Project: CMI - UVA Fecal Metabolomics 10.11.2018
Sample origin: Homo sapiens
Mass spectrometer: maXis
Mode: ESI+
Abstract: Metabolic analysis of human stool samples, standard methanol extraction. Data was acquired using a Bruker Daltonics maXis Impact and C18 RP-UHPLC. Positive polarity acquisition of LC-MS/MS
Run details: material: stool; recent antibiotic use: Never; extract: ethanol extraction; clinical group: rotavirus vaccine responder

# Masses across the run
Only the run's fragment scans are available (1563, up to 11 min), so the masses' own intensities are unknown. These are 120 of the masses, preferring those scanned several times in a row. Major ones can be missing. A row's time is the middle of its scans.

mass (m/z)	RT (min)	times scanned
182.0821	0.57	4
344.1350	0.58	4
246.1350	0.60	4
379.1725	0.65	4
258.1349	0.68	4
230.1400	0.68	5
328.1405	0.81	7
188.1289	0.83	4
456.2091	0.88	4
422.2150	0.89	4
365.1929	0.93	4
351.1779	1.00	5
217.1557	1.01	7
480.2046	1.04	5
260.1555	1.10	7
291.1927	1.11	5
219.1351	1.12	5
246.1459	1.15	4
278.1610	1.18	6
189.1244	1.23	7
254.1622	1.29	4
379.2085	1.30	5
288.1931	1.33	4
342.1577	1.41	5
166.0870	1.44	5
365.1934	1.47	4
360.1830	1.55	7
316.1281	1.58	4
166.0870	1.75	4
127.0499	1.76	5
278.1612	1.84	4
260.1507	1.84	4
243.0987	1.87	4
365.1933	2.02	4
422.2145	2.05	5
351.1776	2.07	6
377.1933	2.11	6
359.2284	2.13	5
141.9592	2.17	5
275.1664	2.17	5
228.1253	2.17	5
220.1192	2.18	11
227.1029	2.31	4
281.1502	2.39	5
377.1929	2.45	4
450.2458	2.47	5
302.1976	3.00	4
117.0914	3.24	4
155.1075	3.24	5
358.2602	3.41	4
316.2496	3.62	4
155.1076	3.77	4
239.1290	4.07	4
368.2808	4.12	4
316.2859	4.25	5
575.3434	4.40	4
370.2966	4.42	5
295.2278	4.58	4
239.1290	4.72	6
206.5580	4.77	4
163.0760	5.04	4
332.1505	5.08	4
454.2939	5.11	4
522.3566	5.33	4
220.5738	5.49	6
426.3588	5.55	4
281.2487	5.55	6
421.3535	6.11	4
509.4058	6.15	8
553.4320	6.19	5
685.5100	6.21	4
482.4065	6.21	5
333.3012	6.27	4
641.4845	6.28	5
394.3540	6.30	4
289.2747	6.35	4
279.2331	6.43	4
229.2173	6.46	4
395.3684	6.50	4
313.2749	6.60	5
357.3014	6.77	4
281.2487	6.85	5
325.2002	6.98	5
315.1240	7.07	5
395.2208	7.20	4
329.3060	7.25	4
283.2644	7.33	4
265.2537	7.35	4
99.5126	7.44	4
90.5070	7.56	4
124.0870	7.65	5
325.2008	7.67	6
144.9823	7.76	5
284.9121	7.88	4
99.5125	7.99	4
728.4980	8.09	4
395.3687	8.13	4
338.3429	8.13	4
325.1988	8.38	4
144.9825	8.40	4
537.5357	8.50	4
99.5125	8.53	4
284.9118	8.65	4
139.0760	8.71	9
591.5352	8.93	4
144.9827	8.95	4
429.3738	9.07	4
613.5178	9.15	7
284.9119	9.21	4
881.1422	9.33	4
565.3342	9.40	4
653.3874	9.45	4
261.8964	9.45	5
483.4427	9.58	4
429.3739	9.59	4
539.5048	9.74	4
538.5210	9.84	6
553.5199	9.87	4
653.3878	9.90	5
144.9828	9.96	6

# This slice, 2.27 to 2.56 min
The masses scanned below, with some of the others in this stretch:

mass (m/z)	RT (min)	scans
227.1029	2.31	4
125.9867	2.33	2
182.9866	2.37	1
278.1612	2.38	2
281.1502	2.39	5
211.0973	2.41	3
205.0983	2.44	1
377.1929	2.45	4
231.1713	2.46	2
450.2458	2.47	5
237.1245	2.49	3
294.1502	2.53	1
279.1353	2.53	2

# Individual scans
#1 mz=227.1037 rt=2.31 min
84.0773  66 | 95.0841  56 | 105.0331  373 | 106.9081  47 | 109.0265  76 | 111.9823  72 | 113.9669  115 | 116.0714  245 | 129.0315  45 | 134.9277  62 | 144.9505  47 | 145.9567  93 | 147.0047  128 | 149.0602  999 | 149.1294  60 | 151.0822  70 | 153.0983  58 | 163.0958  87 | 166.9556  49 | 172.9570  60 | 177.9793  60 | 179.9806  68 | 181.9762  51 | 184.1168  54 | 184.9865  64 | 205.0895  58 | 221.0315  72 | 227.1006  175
The ion is C10H15N2O4+. Estimated probability 0.92.
Assigned peaks: 149.0602 = C9H9O2+ loss of CH6N2O2 | 116.0714 = C5H10NO2+ | 105.0331 = C7H5O+

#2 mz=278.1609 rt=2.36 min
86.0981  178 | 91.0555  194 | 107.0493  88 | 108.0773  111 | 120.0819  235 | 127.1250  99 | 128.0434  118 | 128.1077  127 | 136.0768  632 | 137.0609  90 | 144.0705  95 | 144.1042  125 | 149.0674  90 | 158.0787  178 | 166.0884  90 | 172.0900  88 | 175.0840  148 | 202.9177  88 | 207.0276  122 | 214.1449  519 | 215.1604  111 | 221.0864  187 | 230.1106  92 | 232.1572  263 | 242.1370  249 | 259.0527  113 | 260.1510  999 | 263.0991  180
Tentative composition C12H24NO6+. Estimated probability 0.61.
Assigned peaks: 260.1510 = C12H22NO5+ loss of H2O | 214.1449 = C11H20NO3+ loss of CH2O2 + H2O | 137.0609 = C8H9O2+ | 136.0768 = C8H10NO+ | 128.1077 = C7H14NO+ | 120.0819 = C8H10N+ | 107.0493 = C7H7O+ | 91.0555 = C7H7+

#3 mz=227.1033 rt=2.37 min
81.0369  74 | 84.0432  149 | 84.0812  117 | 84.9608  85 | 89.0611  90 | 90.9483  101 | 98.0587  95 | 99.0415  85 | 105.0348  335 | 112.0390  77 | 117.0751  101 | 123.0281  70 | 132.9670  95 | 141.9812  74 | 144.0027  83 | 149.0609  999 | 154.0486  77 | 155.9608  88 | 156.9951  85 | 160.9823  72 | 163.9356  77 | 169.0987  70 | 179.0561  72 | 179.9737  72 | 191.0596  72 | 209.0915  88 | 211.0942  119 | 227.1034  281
The ion is C10H15N2O4+. Estimated probability 0.99.
Assigned peaks: 227.1034 = C10H15N2O4+ (precursor) | 209.0915 = C10H13N2O3+ loss of H2O | 169.0987 = C8H13N2O2+ loss of C2H2O2 | 149.0609 = C9H9O2+ loss of CH6N2O2 | 112.0390 = C5H6NO2+ | 105.0348 = C7H5O+ | 89.0611 = C4H9O2+ | 84.0812 = C5H10N+

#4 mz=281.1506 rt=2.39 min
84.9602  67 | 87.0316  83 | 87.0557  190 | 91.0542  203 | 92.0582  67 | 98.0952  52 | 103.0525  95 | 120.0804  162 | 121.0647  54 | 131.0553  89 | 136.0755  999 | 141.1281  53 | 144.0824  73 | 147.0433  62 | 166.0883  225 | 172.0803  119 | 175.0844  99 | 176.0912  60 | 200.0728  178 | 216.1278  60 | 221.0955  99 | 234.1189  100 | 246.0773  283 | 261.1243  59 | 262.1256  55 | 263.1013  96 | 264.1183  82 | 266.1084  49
Tentative composition C14H21N2O4+. Estimated probability 0.59. Likely class: Carboxylic acids and derivatives.
Assigned peaks: 176.0912 = C7H14NO4+ | 141.1281 = C9H17O+ | 136.0755 = C8H10NO+ | 121.0647 = C8H9O+ | 120.0804 = C8H10N+ | 91.0542 = C7H7+ | 87.0557 = C3H7N2O+
Structure candidates for C14H20N2O4 [M+H]+, most likely first: CCCC(NC(=O)C(N)Cc1ccc(O)cc1)C(=O)O (in silico) 5% | Tyrosyl-Valine, CC(C)C(NC(=O)C(N)Cc1ccc(O)cc1)C(=O)O 5% | CCCC(N)C(=O)NC(Cc1ccc(O)cc1)C(=O)O 4% | none of these 86%

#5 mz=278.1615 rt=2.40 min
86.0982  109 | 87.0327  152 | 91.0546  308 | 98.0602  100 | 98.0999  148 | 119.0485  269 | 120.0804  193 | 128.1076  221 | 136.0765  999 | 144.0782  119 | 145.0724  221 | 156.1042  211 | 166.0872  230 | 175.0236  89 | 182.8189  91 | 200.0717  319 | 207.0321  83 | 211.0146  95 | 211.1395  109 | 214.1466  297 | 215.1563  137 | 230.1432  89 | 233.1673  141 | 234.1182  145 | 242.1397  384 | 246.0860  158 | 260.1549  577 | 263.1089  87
Tentative composition C12H24NO6+. A better scan would help confirm this. Estimated probability 0.82.
Assigned peaks: 242.1397 = C12H20NO4+ loss of 2 H2O | 166.0872 = C9H12NO2+ | 136.0765 = C8H10NO+ | 128.1076 = C7H14NO+ | 120.0804 = C8H10N+ | 119.0485 = C8H7O+ | 98.0602 = C5H8NO+ | 91.0546 = C7H7+

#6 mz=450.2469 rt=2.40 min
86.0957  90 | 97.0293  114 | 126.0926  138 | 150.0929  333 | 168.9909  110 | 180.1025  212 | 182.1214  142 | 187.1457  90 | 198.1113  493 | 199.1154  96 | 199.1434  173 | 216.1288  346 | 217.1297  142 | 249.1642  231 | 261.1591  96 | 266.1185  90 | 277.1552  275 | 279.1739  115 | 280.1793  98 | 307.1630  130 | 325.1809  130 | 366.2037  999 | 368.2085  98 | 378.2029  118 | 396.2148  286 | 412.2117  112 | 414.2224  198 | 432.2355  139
Precursor loses H2O to 432.2355, 3 H2O to 396.2148. By mass alone: 150.0929 C9H12NO+, 126.0926 C7H12NO+, 97.0293 C5H5O2+, 86.0957 C5H12N+.

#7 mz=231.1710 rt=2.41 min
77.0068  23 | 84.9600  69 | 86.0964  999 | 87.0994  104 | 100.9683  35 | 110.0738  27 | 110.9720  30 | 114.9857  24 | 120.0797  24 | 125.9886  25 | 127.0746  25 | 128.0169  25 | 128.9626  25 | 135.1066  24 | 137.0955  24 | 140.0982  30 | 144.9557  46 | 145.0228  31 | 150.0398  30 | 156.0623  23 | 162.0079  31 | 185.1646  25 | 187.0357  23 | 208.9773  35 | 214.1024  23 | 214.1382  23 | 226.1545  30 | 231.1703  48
Likely formula C11H22N2O3 ([M+H]+, ion C11H23N2O3+). Estimated probability 0.94. Likely class: Carboxylic acids and derivatives.
Assigned peaks: 231.1703 = C11H23N2O3+ (precursor) | 86.0964 = C5H12N+

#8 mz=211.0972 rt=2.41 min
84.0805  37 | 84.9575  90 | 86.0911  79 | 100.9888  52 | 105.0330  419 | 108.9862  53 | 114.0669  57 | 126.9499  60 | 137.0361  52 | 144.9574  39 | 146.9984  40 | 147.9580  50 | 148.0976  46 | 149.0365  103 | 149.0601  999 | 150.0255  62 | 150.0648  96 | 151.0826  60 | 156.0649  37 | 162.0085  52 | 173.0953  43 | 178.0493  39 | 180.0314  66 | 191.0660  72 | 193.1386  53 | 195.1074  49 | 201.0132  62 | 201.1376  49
Likely formula C11H14O4 ([M+H]+, ion C11H15O4+). Estimated probability 0.93.
Assigned peaks: 149.0601 = C9H9O2+ loss of C2H6O2 | 105.0330 = C7H5O+
Structure candidates for C11H14O4 [M+H]+, most likely first: 2-(2-Hydroxyethoxy)ethyl benzoate, O=C(OCCOCCO)c1ccccc1 38% | 2-(methoxymethoxy)ethyl benzoate, COCOCCOC(=O)c1ccccc1 15% | none of these 47%

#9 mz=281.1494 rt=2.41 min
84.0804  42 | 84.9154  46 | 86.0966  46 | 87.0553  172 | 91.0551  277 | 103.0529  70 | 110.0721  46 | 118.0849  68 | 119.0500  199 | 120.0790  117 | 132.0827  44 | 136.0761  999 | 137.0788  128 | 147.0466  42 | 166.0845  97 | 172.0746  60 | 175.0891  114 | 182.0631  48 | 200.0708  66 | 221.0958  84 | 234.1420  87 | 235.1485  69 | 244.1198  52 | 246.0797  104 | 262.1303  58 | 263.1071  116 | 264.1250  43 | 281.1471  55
Tentatively Tyrosyl-Valine, CC(C)C(NC(=O)C(N)Cc1ccc(O)cc1)C(=O)O or a related isomer (C14H20N2O4, [M+H]+). Estimated probability 0.58. Likely class: Carboxylic acids and derivatives.
Assigned peaks: 264.1250 = C14H18NO4+ loss of NH3 | 200.0708 = C12H10NO2+ | 136.0761 = C8H10NO+ | 119.0500 = C8H7O+ | 91.0551 = C7H7+ | 87.0553 = C3H7N2O+ | 86.0966 = C5H12N+ | 84.0804 = C5H10N+
Structure candidates for C14H20N2O4 [M+H]+, most likely first: Tyrosyl-Valine, CC(C)C(NC(=O)C(N)Cc1ccc(O)cc1)C(=O)O 14% | CCCC(NC(=O)C(N)Cc1ccc(O)cc1)C(=O)O (in silico) 3% | none of these 83%

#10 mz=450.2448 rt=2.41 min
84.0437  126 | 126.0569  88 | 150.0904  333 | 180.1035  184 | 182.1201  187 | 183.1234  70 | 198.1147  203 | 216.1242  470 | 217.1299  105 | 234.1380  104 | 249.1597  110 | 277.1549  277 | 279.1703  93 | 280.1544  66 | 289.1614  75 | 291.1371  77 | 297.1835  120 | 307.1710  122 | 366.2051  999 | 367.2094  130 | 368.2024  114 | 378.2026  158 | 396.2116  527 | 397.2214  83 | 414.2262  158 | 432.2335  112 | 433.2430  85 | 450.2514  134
Precursor loses H2O to 432.2335, 3 H2O to 396.2116.

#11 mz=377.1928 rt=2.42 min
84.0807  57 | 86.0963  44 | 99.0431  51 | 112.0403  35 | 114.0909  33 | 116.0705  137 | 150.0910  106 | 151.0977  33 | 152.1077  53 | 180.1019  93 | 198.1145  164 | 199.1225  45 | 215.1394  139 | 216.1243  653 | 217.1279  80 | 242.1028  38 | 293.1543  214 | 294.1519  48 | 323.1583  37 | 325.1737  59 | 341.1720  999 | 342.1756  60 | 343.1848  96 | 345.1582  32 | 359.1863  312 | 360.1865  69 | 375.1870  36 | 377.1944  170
Likely formula C16H28N2O8 ([M+H]+, ion C16H29N2O8+). Estimated probability 0.87. Likely class: Carboxylic acids and derivatives.
Assigned peaks: 341.1720 = C16H25N2O6+ loss of 2 H2O | 216.1243 = C10H18NO4+ | 215.1394 = C10H19N2O3+ | 199.1225 = C13H15N2+ | 198.1145 = C10H16NO3+ | 180.1019 = C10H14NO2+ | 152.1077 = C9H14NO+ | 150.0910 = C9H12NO+ | 116.0705 = C5H10NO2+ | 86.0963 = C5H12N+ | 84.0807 = C5H10N+
Structure candidates for C16H28N2O8 [M+H]+, most likely first: CC(C)C(NCC(=O)C(O)C(O)C(O)CO)C(=O)N1CCCC1C(=O)O (in silico) 9% | CC(C)C(NCC1(O)OC(CO)C(O)C1O)C(=O)N1CCCC1C(=O)O (in silico) 5% | none of these 86%

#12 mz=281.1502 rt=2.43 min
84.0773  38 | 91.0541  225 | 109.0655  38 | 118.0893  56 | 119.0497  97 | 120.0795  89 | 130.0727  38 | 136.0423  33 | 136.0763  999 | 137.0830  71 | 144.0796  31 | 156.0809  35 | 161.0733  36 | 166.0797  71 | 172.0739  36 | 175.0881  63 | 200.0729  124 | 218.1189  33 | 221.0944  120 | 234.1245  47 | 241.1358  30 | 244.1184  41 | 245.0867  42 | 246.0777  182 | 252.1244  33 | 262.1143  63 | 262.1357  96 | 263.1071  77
Likely formula C14H20N2O4 ([M+H]+, ion C14H21N2O4+). Estimated probability 0.92. Likely class: Carboxylic acids and derivatives.
Assigned peaks: 175.0881 = C10H11N2O+ | 136.0763 = C8H10NO+ | 119.0497 = C8H7O+ | 91.0541 = C7H7+
Structure candidates for C14H20N2O4 [M+H]+, most likely first: Tyrosyl-Valine, CC(C)C(NC(=O)C(N)Cc1ccc(O)cc1)C(=O)O 11% | CCCC(NC(=O)C(N)Cc1ccc(O)cc1)C(=O)O (in silico) 5% | CCCC(N)C(=O)NC(Cc1ccc(O)cc1)C(=O)O 3% | none of these 81%

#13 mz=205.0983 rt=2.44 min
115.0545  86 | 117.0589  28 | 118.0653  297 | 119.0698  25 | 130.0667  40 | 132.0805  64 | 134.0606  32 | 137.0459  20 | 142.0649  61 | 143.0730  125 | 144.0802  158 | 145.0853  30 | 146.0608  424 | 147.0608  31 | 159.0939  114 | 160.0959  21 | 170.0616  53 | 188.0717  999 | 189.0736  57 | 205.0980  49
Putatively Tryptophan (C11H12N2O2, [M+H]+): OC(=O)C(N)Cc1c[nH]c2ccccc12. Belongs to Organoheterocyclic compounds / Indoles and derivatives.
Assigned peaks: 205.0980 = C11H13N2O2+ (precursor) | 188.0717 = C11H10NO2+ loss of NH3 | 170.0616 = C11H8NO+ loss of H2O + NH3 | 146.0608 = C9H8NO+ loss of C2H5NO | 143.0730 = C10H9N+• | 142.0649 = C10H8N+ loss of CH5NO2 | 132.0805 = C9H10N+ (*Cc1c[nH]c2ccccc12) | 118.0653 = C8H8N+ (*c1c[nH]c2ccccc12) | 115.0545 = C9H7+ loss of C2H6N2O2

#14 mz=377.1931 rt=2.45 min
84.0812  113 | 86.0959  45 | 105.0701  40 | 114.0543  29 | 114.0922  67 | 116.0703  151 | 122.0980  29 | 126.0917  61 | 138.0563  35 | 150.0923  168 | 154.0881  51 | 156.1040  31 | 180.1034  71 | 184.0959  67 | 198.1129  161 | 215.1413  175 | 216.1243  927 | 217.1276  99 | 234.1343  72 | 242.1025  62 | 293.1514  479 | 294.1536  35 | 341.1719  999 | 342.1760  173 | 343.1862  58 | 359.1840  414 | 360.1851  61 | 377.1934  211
Likely formula C16H28N2O8 ([M+H]+, ion C16H29N2O8+). Estimated probability 0.89.
Assigned peaks: 377.1934 = C16H29N2O8+ (precursor) | 359.1840 = C16H27N2O7+ loss of H2O | 341.1719 = C16H25N2O6+ loss of 2 H2O | 293.1514 = C15H21N2O4+ | 242.1025 = C11H16NO5+ | 234.1343 = C10H20NO5+ | 216.1243 = C10H18NO4+ | 198.1129 = C10H16NO3+ | 180.1034 = C10H14NO2+ | 150.0923 = C9H12NO+ | 126.0917 = C7H12NO+ | 116.0703 = C5H10NO2+ | 114.0922 = C6H12NO+ | 105.0701 = C8H9+ | 86.0959 = C5H12N+ | 84.0812 = C5H10N+
Structure candidates for C16H28N2O8 [M+H]+, most likely first: CC(C)C(NCC(=O)C(O)C(O)C(O)CO)C(=O)N1CCCC1C(=O)O (in silico) 9% | CC(C)C(NCC1(O)OC(CO)C(O)C1O)C(=O)N1CCCC1C(=O)O (in silico) 5% | none of these 86%

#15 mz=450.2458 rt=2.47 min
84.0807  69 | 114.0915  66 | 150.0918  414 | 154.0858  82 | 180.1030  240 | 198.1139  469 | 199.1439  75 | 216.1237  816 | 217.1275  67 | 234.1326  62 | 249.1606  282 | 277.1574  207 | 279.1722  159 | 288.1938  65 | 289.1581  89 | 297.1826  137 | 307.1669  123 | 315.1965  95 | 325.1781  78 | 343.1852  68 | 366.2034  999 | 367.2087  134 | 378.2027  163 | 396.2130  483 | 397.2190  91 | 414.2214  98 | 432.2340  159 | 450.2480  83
Candidate ion formulas, none certain: C21H41NO5PS+, score 0.10. Precursor loses H2O to 432.2340, 3 H2O to 396.2130. By mass alone: 84.0807 C5H10N+.

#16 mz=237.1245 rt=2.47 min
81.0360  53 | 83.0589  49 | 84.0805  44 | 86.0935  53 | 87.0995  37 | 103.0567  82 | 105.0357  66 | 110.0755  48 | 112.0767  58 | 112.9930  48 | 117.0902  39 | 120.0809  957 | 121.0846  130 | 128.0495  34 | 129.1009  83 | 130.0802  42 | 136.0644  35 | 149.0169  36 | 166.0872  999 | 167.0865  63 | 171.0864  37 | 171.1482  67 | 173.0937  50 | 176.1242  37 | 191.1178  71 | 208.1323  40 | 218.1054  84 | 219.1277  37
Likely formula C12H16N2O3 ([M+H]+, ion C12H17N2O3+). A better scan would help confirm this. Estimated probability 0.93.
Assigned peaks: 191.1178 = C11H15N2O+ loss of CH2O2 | 173.0937 = C7H13N2O3+ loss of C5H4 | 166.0872 = C9H12NO2+ loss of C3H5NO | 120.0809 = C8H10N+ | 112.0767 = C6H10NO+ | 84.0805 = C5H10N+
Structure candidates for C12H16N2O3 [M+H]+, most likely first: Ala-phe, CC(N)C(=O)NC(Cc1ccccc1)C(=O)O 23% | beta-Ala-Phe, NCCC(=O)NC(Cc1ccccc1)C(=O)O 5% | none of these 72%

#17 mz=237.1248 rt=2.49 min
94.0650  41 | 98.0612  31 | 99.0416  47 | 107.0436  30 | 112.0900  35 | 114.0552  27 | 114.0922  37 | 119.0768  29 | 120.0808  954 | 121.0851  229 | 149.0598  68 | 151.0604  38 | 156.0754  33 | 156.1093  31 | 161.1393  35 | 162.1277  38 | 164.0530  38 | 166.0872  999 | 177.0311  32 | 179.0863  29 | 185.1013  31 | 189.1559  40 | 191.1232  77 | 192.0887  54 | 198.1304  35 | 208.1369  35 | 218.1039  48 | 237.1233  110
Likely formula C12H16N2O3 ([M+H]+, ion C12H17N2O3+). Estimated probability 0.93. Likely class: Carboxylic acids and derivatives. A better scan would help confirm this.
Assigned peaks: 237.1233 = C12H17N2O3+ (precursor) | 166.0872 = C9H12NO2+ loss of C3H5NO | 149.0598 = C9H9O2+ loss of C3H8N2O | 120.0808 = C8H10N+ | 94.0650 = C6H8N+
Structure candidates for C12H16N2O3 [M+H]+, most likely first: Ala-phe, CC(N)C(=O)NC(Cc1ccccc1)C(=O)O 23% | beta-Ala-Phe, NCCC(=O)NC(Cc1ccccc1)C(=O)O 5% | none of these 72%

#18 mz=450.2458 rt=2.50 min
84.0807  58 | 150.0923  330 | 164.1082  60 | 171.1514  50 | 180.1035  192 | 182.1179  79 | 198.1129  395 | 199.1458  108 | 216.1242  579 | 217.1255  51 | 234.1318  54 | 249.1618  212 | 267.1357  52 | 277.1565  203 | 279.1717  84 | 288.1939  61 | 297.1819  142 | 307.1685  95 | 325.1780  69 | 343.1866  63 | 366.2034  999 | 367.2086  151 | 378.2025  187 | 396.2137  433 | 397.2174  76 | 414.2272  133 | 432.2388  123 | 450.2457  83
Precursor loses 3 H2O to 396.2137. By mass alone: 164.1082 C10H14NO+, 150.0923 C9H12NO+, 84.0807 C5H10N+.

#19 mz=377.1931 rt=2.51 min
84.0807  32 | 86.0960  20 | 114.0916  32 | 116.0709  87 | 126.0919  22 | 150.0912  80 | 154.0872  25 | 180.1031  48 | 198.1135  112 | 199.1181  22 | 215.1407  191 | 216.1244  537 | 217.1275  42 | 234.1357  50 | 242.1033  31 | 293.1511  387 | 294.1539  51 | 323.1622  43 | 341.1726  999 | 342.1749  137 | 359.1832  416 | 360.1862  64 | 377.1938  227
Likely formula C16H28N2O8 ([M+H]+, ion C16H29N2O8+). Estimated probability 0.90. Likely class: Carboxylic acids and derivatives.
Assigned peaks: 377.1938 = C16H29N2O8+ (precursor) | 359.1832 = C16H27N2O7+ loss of H2O | 341.1726 = C16H25N2O6+ loss of 2 H2O | 323.1622 = C16H23N2O5+ loss of 3 H2O | 293.1511 = C15H21N2O4+ | 234.1357 = C10H20NO5+ | 216.1244 = C10H18NO4+ | 215.1407 = C10H19N2O3+ | 198.1135 = C10H16NO3+ | 180.1031 = C10H14NO2+ | 150.0912 = C9H12NO+ | 116.0709 = C5H10NO2+
Structure candidates for C16H28N2O8 [M+H]+, most likely first: CC(C)C(NCC(=O)C(O)C(O)C(O)CO)C(=O)N1CCCC1C(=O)O (in silico) 9% | CC(C)C(NCC1(O)OC(CO)C(O)C1O)C(=O)N1CCCC1C(=O)O (in silico) 5% | none of these 86%

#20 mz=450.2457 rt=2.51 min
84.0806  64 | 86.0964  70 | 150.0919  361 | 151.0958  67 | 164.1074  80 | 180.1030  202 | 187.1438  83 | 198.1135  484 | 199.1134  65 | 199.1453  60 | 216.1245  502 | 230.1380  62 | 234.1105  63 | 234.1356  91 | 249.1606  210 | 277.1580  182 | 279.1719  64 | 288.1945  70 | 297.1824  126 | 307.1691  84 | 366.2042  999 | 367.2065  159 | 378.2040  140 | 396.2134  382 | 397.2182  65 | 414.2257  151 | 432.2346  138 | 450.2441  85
Precursor loses H2O to 432.2346, 2 H2O to 414.2257, 3 H2O to 396.2134. By mass alone: 86.0964 C5H12N+, 84.0806 C5H10N+.

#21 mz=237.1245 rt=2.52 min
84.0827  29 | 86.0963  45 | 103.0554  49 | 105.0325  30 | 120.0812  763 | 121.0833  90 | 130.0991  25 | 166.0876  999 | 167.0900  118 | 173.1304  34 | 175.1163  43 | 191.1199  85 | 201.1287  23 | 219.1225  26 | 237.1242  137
Likely formula C12H16N2O3 ([M+H]+, ion C12H17N2O3+). Estimated probability 0.93. Likely class: Carboxylic acids and derivatives. A better scan would help confirm this.
Assigned peaks: 237.1242 = C12H17N2O3+ (precursor) | 166.0876 = C9H12NO2+ loss of C3H5NO | 120.0812 = C8H10N+ | 103.0554 = C8H7+ | 86.0963 = C5H12N+
Structure candidates for C12H16N2O3 [M+H]+, most likely first: Ala-phe, CC(N)C(=O)NC(Cc1ccccc1)C(=O)O 23% | beta-Ala-Phe, NCCC(=O)NC(Cc1ccccc1)C(=O)O 5% | none of these 72%

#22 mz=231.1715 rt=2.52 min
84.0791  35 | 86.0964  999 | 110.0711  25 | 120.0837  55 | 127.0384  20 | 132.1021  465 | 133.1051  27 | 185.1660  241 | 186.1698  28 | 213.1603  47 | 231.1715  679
Likely formula C11H22N2O3 ([M+H]+, ion C11H23N2O3+). Estimated probability 0.97. Likely class: Carboxylic acids and derivatives.
Assigned peaks: 231.1715 = C11H23N2O3+ (precursor) | 213.1603 = C11H21N2O2+ loss of H2O | 185.1660 = C10H21N2O+ loss of CH2O2 | 132.1021 = C6H14NO2+ loss of C5H9NO | 86.0964 = C5H12N+
Structure candidates for C11H22N2O3 [M+H]+, most likely first: Valylleucine, CC(C)CC(NC(=O)C(N)C(C)C)C(=O)O 25% | ValylIsoleucine, CCC(C)C(NC(=O)C(N)C(C)C)C(=O)O 11% | Leucylvaline, CC(C)CC(N)C(=O)NC(C(=O)O)C(C)C 4% | none of these 60%

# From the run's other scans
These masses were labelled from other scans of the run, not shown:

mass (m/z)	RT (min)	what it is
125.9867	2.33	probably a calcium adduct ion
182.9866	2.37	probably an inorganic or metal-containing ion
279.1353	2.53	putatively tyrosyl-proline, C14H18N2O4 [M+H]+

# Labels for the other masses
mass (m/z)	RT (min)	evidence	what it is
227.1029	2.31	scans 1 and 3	C10H15N2O4+
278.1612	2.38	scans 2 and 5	tentatively C12H24NO6+
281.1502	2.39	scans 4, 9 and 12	tentatively Tyrosyl-Valine or an isomer, C14H20N2O4 [M+H]+
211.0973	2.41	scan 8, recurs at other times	probably C11H14O4 [M+H]+ (perhaps background, or a peak's tail)
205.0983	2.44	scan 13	putatively Tryptophan, C11H12N2O2 [M+H]+
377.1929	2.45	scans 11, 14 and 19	probably C16H28N2O8 [M+H]+
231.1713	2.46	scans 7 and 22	probably C11H22N2O3 [M+H]+
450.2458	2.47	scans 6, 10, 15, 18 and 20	unlabelled
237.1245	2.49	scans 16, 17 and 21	probably C12H16N2O3 [M+H]+
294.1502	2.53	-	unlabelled